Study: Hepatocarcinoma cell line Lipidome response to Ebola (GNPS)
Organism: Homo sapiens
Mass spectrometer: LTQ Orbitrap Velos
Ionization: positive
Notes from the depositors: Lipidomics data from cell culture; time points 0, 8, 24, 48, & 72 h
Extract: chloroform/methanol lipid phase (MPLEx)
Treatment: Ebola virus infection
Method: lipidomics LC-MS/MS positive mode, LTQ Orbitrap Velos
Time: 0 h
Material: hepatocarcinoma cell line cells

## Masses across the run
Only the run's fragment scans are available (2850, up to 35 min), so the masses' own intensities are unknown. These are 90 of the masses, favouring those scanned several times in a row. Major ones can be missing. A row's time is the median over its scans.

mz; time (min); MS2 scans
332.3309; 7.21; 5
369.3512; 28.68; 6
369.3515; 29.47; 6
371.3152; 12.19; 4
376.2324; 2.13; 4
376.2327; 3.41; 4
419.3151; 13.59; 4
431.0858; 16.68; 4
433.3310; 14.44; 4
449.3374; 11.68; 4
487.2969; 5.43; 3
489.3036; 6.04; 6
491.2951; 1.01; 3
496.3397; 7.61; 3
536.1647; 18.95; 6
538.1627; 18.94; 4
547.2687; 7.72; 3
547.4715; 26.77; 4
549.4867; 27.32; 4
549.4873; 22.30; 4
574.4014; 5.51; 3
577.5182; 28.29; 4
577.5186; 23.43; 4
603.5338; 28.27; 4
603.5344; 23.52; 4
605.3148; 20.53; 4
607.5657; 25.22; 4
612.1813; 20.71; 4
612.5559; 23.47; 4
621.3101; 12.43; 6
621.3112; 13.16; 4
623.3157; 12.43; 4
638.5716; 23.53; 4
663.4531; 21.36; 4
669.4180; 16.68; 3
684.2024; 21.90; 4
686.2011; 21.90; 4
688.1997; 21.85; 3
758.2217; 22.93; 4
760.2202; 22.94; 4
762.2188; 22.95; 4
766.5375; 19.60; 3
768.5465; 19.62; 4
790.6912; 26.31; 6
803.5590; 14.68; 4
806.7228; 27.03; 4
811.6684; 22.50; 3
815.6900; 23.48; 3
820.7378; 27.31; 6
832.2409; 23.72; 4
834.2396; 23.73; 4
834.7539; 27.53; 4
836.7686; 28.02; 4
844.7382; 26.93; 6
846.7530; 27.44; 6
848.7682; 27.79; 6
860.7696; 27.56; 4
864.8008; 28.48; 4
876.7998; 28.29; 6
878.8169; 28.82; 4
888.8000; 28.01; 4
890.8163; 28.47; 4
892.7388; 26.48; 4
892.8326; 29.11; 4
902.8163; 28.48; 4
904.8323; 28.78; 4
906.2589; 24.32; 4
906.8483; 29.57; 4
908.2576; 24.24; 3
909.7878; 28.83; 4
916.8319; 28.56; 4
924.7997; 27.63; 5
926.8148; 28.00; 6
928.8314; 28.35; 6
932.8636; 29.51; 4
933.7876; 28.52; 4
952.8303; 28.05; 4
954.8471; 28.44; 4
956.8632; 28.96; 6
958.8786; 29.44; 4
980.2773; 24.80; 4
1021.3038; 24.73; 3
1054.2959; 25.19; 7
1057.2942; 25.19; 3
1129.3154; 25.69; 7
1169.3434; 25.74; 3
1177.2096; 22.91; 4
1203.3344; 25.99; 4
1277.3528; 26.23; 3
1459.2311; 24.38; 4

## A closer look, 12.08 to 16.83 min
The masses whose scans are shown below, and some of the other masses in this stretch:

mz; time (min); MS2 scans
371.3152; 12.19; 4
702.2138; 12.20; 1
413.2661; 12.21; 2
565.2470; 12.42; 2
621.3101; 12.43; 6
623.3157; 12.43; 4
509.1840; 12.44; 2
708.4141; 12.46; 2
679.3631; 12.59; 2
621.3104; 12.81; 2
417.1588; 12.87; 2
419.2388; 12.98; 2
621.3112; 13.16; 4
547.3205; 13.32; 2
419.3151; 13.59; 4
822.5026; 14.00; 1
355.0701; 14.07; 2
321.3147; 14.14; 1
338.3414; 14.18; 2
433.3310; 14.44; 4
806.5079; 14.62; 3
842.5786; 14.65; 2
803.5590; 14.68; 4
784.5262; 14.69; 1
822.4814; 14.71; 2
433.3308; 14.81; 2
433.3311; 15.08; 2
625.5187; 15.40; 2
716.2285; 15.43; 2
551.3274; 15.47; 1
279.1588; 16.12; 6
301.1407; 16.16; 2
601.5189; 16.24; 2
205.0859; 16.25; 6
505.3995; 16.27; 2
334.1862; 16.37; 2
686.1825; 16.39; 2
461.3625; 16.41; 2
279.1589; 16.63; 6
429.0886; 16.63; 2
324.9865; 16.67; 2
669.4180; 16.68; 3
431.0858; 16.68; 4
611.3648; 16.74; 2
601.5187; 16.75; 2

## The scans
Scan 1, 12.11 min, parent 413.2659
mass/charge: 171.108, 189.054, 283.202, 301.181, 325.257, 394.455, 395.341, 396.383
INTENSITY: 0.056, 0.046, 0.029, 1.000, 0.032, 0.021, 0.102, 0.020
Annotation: Tentative composition C24H38NaO4+. This scan alone may not settle the call.

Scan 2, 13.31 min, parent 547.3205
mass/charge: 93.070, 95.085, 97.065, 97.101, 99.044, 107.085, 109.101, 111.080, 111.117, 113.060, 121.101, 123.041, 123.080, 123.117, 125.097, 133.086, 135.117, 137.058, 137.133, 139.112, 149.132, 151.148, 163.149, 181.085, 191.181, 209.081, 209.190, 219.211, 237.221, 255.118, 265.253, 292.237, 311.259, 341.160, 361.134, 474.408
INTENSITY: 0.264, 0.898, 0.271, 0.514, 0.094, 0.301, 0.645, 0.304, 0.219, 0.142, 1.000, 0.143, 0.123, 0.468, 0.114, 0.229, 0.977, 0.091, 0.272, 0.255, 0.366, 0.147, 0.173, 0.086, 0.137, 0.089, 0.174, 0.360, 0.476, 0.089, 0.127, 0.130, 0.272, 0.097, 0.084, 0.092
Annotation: Formula candidates: C38H43O3+, score 0.50. Low-mass fragments fit 163.149 C12H19+, 151.148 C11H19+, 149.132 C11H17+, 139.112 C9H15O+, 137.133 C10H17+, 135.117 C10H15+, 133.086 C6H13O3+, 125.097 C8H13O+, 123.117 C9H15+, 121.101 C9H13+, 113.060 C6H9O2+, 111.117 C8H15+, 111.080 C7H11O+, 109.101 C8H13+, 107.085 C8H11+, 99.044 C5H7O2+, 97.101 C7H13+, 97.065 C6H9O+, 95.085 C7H11+, 93.070 C7H9+. Commonly read as 133.086 (polyethylene glycol unit), though other structures fit.

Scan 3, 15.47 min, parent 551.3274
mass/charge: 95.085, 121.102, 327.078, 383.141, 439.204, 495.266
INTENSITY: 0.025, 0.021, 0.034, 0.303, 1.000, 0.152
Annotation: Tentatively bis(2,4-ditert-butylphenyl) phenyl phosphate, CC(C)(C)c1ccc(OP(=O)(Oc2ccccc2)Oc2ccc(C(C)(C)C)cc2C(C)(C)C)c(C(C)(C)C)c1 (C34H47O4P, [M+H]+). Estimated probability 0.54. Class: Organic phosphoric acids and derivatives.
Ranked candidates for C34H47O4P [M+H]+: 0.54 bis(2,4-ditert-butylphenyl) phenyl phosphate, CC(C)(C)c1ccc(OP(=O)(Oc2ccccc2)Oc2ccc(C(C)(C)C)cc2C(C)(C)C)c(C(C)(C)C)c1 | 0.46 other
Peaks: 495.266: C30H40O4P+ loss of C4H8 | 439.204: C26H32O4P+ | 383.141: C22H24O4P+

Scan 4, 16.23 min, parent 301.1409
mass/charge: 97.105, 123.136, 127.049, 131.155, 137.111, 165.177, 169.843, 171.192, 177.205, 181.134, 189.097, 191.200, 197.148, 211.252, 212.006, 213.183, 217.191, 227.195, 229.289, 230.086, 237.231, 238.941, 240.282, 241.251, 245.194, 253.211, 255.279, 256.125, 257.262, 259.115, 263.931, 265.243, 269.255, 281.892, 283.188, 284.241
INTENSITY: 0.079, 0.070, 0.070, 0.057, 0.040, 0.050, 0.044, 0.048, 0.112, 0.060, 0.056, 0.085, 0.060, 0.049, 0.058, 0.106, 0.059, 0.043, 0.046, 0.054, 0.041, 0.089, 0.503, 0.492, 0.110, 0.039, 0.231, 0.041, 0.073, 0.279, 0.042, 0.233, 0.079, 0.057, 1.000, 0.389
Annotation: The ion is C16H22NaO4+. Another ion of the same compound would help confirm this. Much of the strong signal is not assigned to this ion.

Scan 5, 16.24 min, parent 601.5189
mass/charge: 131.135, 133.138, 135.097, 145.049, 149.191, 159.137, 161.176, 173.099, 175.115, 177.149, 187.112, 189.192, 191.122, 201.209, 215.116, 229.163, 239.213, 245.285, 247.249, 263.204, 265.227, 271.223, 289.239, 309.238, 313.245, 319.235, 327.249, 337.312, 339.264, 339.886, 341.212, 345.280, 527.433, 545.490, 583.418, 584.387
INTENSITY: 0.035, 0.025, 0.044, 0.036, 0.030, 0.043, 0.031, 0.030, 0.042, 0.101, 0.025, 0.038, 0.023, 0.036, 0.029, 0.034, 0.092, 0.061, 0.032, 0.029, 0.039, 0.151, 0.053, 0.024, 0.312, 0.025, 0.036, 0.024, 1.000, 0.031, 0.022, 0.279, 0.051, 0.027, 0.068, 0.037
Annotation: Tentative composition C39H69O4+. This scan alone may not settle the call. Much of the strong signal is not assigned to this ion.

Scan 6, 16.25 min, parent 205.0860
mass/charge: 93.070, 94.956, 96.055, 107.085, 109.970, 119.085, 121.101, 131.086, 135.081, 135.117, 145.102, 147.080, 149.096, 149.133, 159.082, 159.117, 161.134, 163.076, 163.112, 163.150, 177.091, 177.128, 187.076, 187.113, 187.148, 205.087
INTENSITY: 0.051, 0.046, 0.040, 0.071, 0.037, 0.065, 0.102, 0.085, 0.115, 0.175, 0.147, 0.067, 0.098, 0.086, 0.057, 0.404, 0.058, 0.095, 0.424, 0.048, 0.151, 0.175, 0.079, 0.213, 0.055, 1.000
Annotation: Tentative composition C12H13O3+. This scan alone may not settle the call.

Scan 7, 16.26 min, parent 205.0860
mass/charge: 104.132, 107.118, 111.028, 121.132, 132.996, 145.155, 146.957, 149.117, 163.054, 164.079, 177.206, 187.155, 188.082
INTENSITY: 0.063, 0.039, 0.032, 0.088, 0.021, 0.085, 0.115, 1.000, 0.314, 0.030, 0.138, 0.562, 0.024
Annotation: Tentative composition C12H13O3+. This scan alone may not settle the call. Much of the strong signal is not assigned to this ion.

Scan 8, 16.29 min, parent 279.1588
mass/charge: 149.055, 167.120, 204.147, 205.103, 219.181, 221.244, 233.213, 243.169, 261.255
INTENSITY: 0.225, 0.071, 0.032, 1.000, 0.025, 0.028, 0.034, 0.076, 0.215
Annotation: Tentative composition C16H23O4+. This scan alone may not settle the call.

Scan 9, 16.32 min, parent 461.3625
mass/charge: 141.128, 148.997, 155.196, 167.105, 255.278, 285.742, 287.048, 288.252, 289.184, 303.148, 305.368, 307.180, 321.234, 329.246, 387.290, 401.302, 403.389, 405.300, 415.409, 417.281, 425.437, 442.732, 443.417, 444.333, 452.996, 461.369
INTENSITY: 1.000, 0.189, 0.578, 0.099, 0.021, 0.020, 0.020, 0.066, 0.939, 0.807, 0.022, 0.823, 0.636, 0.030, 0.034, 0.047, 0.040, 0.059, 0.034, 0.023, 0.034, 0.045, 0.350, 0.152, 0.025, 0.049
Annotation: The ion is C29H49O4+. This scan alone may not settle the call. Much of the strong signal is not assigned to this ion.

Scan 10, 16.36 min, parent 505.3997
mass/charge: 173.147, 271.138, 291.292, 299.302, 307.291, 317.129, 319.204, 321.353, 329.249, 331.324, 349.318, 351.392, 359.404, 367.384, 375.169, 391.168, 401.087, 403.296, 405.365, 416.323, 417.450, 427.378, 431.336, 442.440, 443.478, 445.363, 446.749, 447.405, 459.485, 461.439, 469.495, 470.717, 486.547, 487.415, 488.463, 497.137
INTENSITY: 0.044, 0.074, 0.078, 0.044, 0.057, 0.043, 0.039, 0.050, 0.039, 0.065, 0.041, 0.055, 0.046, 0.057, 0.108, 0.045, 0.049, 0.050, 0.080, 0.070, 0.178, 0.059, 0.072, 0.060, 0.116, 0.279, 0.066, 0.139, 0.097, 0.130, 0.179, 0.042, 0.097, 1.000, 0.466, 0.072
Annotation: Tentative composition C30H53N2O4+. This scan alone may not settle the call. Much of the strong signal is not assigned to this ion.

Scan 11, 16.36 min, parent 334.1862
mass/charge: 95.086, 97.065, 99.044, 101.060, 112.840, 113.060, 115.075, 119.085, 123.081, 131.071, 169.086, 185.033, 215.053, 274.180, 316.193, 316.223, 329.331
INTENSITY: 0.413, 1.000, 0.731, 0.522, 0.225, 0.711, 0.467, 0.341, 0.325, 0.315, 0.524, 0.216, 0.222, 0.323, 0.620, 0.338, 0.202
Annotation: Tentative composition C15H28NO7+. This spectrum alone may not be enough to confirm it. Estimated probability 0.75.
Peaks: 169.086: C9H13O3+ | 131.071: C6H11O3+ | 123.081: C8H11O+ | 119.085: C9H11+ | 115.075: C6H11O2+ | 113.060: C6H9O2+ | 101.060: C5H9O2+ | 99.044: C5H7O2+ | 97.065: C6H9O+ | 95.086: C7H11+

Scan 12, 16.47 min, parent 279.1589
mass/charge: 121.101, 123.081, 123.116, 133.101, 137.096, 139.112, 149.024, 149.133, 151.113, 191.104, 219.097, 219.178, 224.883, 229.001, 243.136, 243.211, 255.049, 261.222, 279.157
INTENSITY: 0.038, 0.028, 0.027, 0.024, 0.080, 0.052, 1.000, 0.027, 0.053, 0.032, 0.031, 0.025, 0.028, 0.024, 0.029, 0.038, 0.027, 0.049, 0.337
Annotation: C16H23O4+; most likely C16H22O4 as [M+H]+. No structure assigned. Estimated probability 0.90. Class: Benzene and substituted derivatives.
Ranked candidates for C16H22O4 [M+H]+: 0.14 Dibutyl phthalate, CCCCOC(=O)c1ccccc1C(=O)OCCCC | 0.06 Diisobutyl phthalate, CC(C)COC(=O)c1ccccc1C(=O)OCC(C)C | 0.05 Octyl hydrogen phthalate, CCCCCCCCOC(=O)c1ccccc1C(=O)O | 0.75 other
Peaks: 279.157: C16H23O4+ (precursor) | 149.024: C8H5O3+ | 139.112: C9H15O+ | 137.096: C9H13O+

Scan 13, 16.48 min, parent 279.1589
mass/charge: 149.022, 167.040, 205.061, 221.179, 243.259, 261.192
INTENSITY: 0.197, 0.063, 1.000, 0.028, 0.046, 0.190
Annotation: Tentative composition C16H23O4+. This scan alone may not settle the call. Much of the strong signal is not assigned to this ion.

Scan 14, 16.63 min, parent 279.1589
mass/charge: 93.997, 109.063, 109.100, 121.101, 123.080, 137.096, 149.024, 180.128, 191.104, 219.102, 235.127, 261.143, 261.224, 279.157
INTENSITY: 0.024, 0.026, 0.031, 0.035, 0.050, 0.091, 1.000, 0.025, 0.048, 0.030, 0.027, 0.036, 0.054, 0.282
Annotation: C16H23O4+; most likely C16H22O4 as [M+H]+. No structure assigned. Estimated probability 0.95.
Peaks: 279.157: C16H23O4+ (precursor) | 149.024: C8H5O3+ | 137.096: C9H13O+ | 123.080: C8H11O+

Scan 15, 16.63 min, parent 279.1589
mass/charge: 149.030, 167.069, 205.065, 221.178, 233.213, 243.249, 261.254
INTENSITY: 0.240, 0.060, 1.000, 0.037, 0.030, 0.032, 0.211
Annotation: Tentative composition C16H23O4+. Much of the strong signal is not assigned to this ion.

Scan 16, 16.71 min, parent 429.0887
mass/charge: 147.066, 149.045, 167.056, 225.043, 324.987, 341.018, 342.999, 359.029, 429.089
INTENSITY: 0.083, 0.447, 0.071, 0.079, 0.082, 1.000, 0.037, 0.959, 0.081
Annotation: Reads as siloxane background ion. Estimated probability 0.95.

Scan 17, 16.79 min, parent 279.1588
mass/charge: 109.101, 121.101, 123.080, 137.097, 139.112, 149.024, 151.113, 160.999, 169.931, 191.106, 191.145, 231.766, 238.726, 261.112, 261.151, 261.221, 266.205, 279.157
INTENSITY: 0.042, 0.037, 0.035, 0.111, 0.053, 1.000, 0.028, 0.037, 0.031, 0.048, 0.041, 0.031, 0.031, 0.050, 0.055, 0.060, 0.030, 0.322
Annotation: [M+H]+ of C16H22O4; a weak lead is Dibutyl phthalate, CCCCOC(=O)c1ccccc1C(=O)OCCCC or something close to it. Estimated probability 0.52. Class: Benzene and substituted derivatives. This scan alone may not settle the call.
Ranked candidates for C16H22O4 [M+H]+: 0.20 Dibutyl phthalate, CCCCOC(=O)c1ccccc1C(=O)OCCCC | 0.11 Butyl isobutyl phthalate, CCCCOC(=O)c1ccccc1C(=O)OCC(C)C | 0.05 Diisobutyl phthalate, CC(C)COC(=O)c1ccccc1C(=O)OCC(C)C | 0.05 Octyl hydrogen phthalate, CCCCCCCCOC(=O)c1ccccc1C(=O)O | 0.59 other
Peaks: 279.157: C16H23O4+ (precursor) | 149.024: C8H5O3+ | 139.112: C9H15O+ | 137.097: C9H13O+ | 109.101: C8H13+

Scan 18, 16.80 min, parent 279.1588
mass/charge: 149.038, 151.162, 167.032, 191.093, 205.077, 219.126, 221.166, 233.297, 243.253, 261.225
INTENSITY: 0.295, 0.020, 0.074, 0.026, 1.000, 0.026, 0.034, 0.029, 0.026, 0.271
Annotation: The ion is C16H23O4+. This scan alone may not settle the call. Much of the strong signal is not assigned to this ion.

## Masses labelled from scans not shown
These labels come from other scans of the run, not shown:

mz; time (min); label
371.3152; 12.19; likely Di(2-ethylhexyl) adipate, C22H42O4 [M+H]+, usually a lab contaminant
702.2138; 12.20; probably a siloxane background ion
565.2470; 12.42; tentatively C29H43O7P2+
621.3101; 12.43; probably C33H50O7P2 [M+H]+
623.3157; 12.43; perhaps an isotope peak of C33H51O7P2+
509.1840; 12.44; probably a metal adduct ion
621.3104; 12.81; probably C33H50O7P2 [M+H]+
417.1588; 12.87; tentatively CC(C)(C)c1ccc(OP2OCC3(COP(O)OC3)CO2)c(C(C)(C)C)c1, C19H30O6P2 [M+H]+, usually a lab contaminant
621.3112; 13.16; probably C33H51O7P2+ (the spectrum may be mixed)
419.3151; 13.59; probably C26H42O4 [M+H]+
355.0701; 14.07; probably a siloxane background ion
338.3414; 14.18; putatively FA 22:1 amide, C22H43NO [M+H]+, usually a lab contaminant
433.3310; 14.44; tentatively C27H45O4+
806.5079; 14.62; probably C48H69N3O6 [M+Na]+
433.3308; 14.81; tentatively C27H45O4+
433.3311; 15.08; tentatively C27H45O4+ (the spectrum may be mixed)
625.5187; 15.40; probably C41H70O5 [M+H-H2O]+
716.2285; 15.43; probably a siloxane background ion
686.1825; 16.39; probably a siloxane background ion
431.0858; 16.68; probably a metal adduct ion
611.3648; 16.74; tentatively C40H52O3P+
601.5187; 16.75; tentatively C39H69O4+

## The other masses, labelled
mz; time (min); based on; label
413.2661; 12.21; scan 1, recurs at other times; tentatively C24H38NaO4+ (perhaps background, or a peak's tail)
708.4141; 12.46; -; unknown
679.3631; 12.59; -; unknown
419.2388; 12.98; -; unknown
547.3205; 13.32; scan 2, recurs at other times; unknown (perhaps background, or a peak's tail)
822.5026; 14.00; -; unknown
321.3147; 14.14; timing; probably [M+H-NH3]+ of the molecule that gives 338.3414 (putatively FA 22:1 amide), usually a lab contaminant
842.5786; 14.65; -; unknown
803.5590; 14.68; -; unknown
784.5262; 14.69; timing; probably [M+H]+ of the molecule that gives 806.5079 (C48H69N3O6)
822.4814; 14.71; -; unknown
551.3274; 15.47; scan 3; tentatively bis(2,4-ditert-butylphenyl) phenyl phosphate, C34H47O4P [M+H]+, usually a lab contaminant
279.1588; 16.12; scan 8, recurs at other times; tentatively C16H23O4+ (perhaps background, or a peak's tail)
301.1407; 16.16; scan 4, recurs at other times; probably C16H22NaO4+ (the spectrum may be mixed) (perhaps background, or a peak's tail)
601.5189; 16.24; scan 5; tentatively C39H69O4+ (the spectrum may be mixed)
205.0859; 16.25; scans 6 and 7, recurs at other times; tentatively C12H13O3+ (perhaps background, or a peak's tail)
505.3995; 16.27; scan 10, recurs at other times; tentatively C30H53N2O4+ (the spectrum may be mixed) (perhaps background, or a peak's tail)
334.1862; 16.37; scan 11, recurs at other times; tentatively C15H28NO7+ (perhaps background, or a peak's tail)
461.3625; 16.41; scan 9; probably C29H49O4+ (the spectrum may be mixed)
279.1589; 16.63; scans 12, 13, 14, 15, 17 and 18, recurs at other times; tentatively Dibutyl phthalate or an isomer, C16H22O4 [M+H]+, usually a lab contaminant (perhaps background, or a peak's tail)
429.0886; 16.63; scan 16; probably a siloxane background ion
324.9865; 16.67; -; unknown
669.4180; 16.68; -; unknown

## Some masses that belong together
- At 14.18 min, 2 masses probably come from one molecule, putatively FA 22:1 amide (C22H43NO), usually a lab contaminant: 338.3414 [M+H]+ and 321.3147 [M+H-NH3]+.
- At 14.62 min, 2 masses probably come from one molecule, C48H69N3O6: 806.5079 [M+Na]+ and 784.5262 [M+H]+.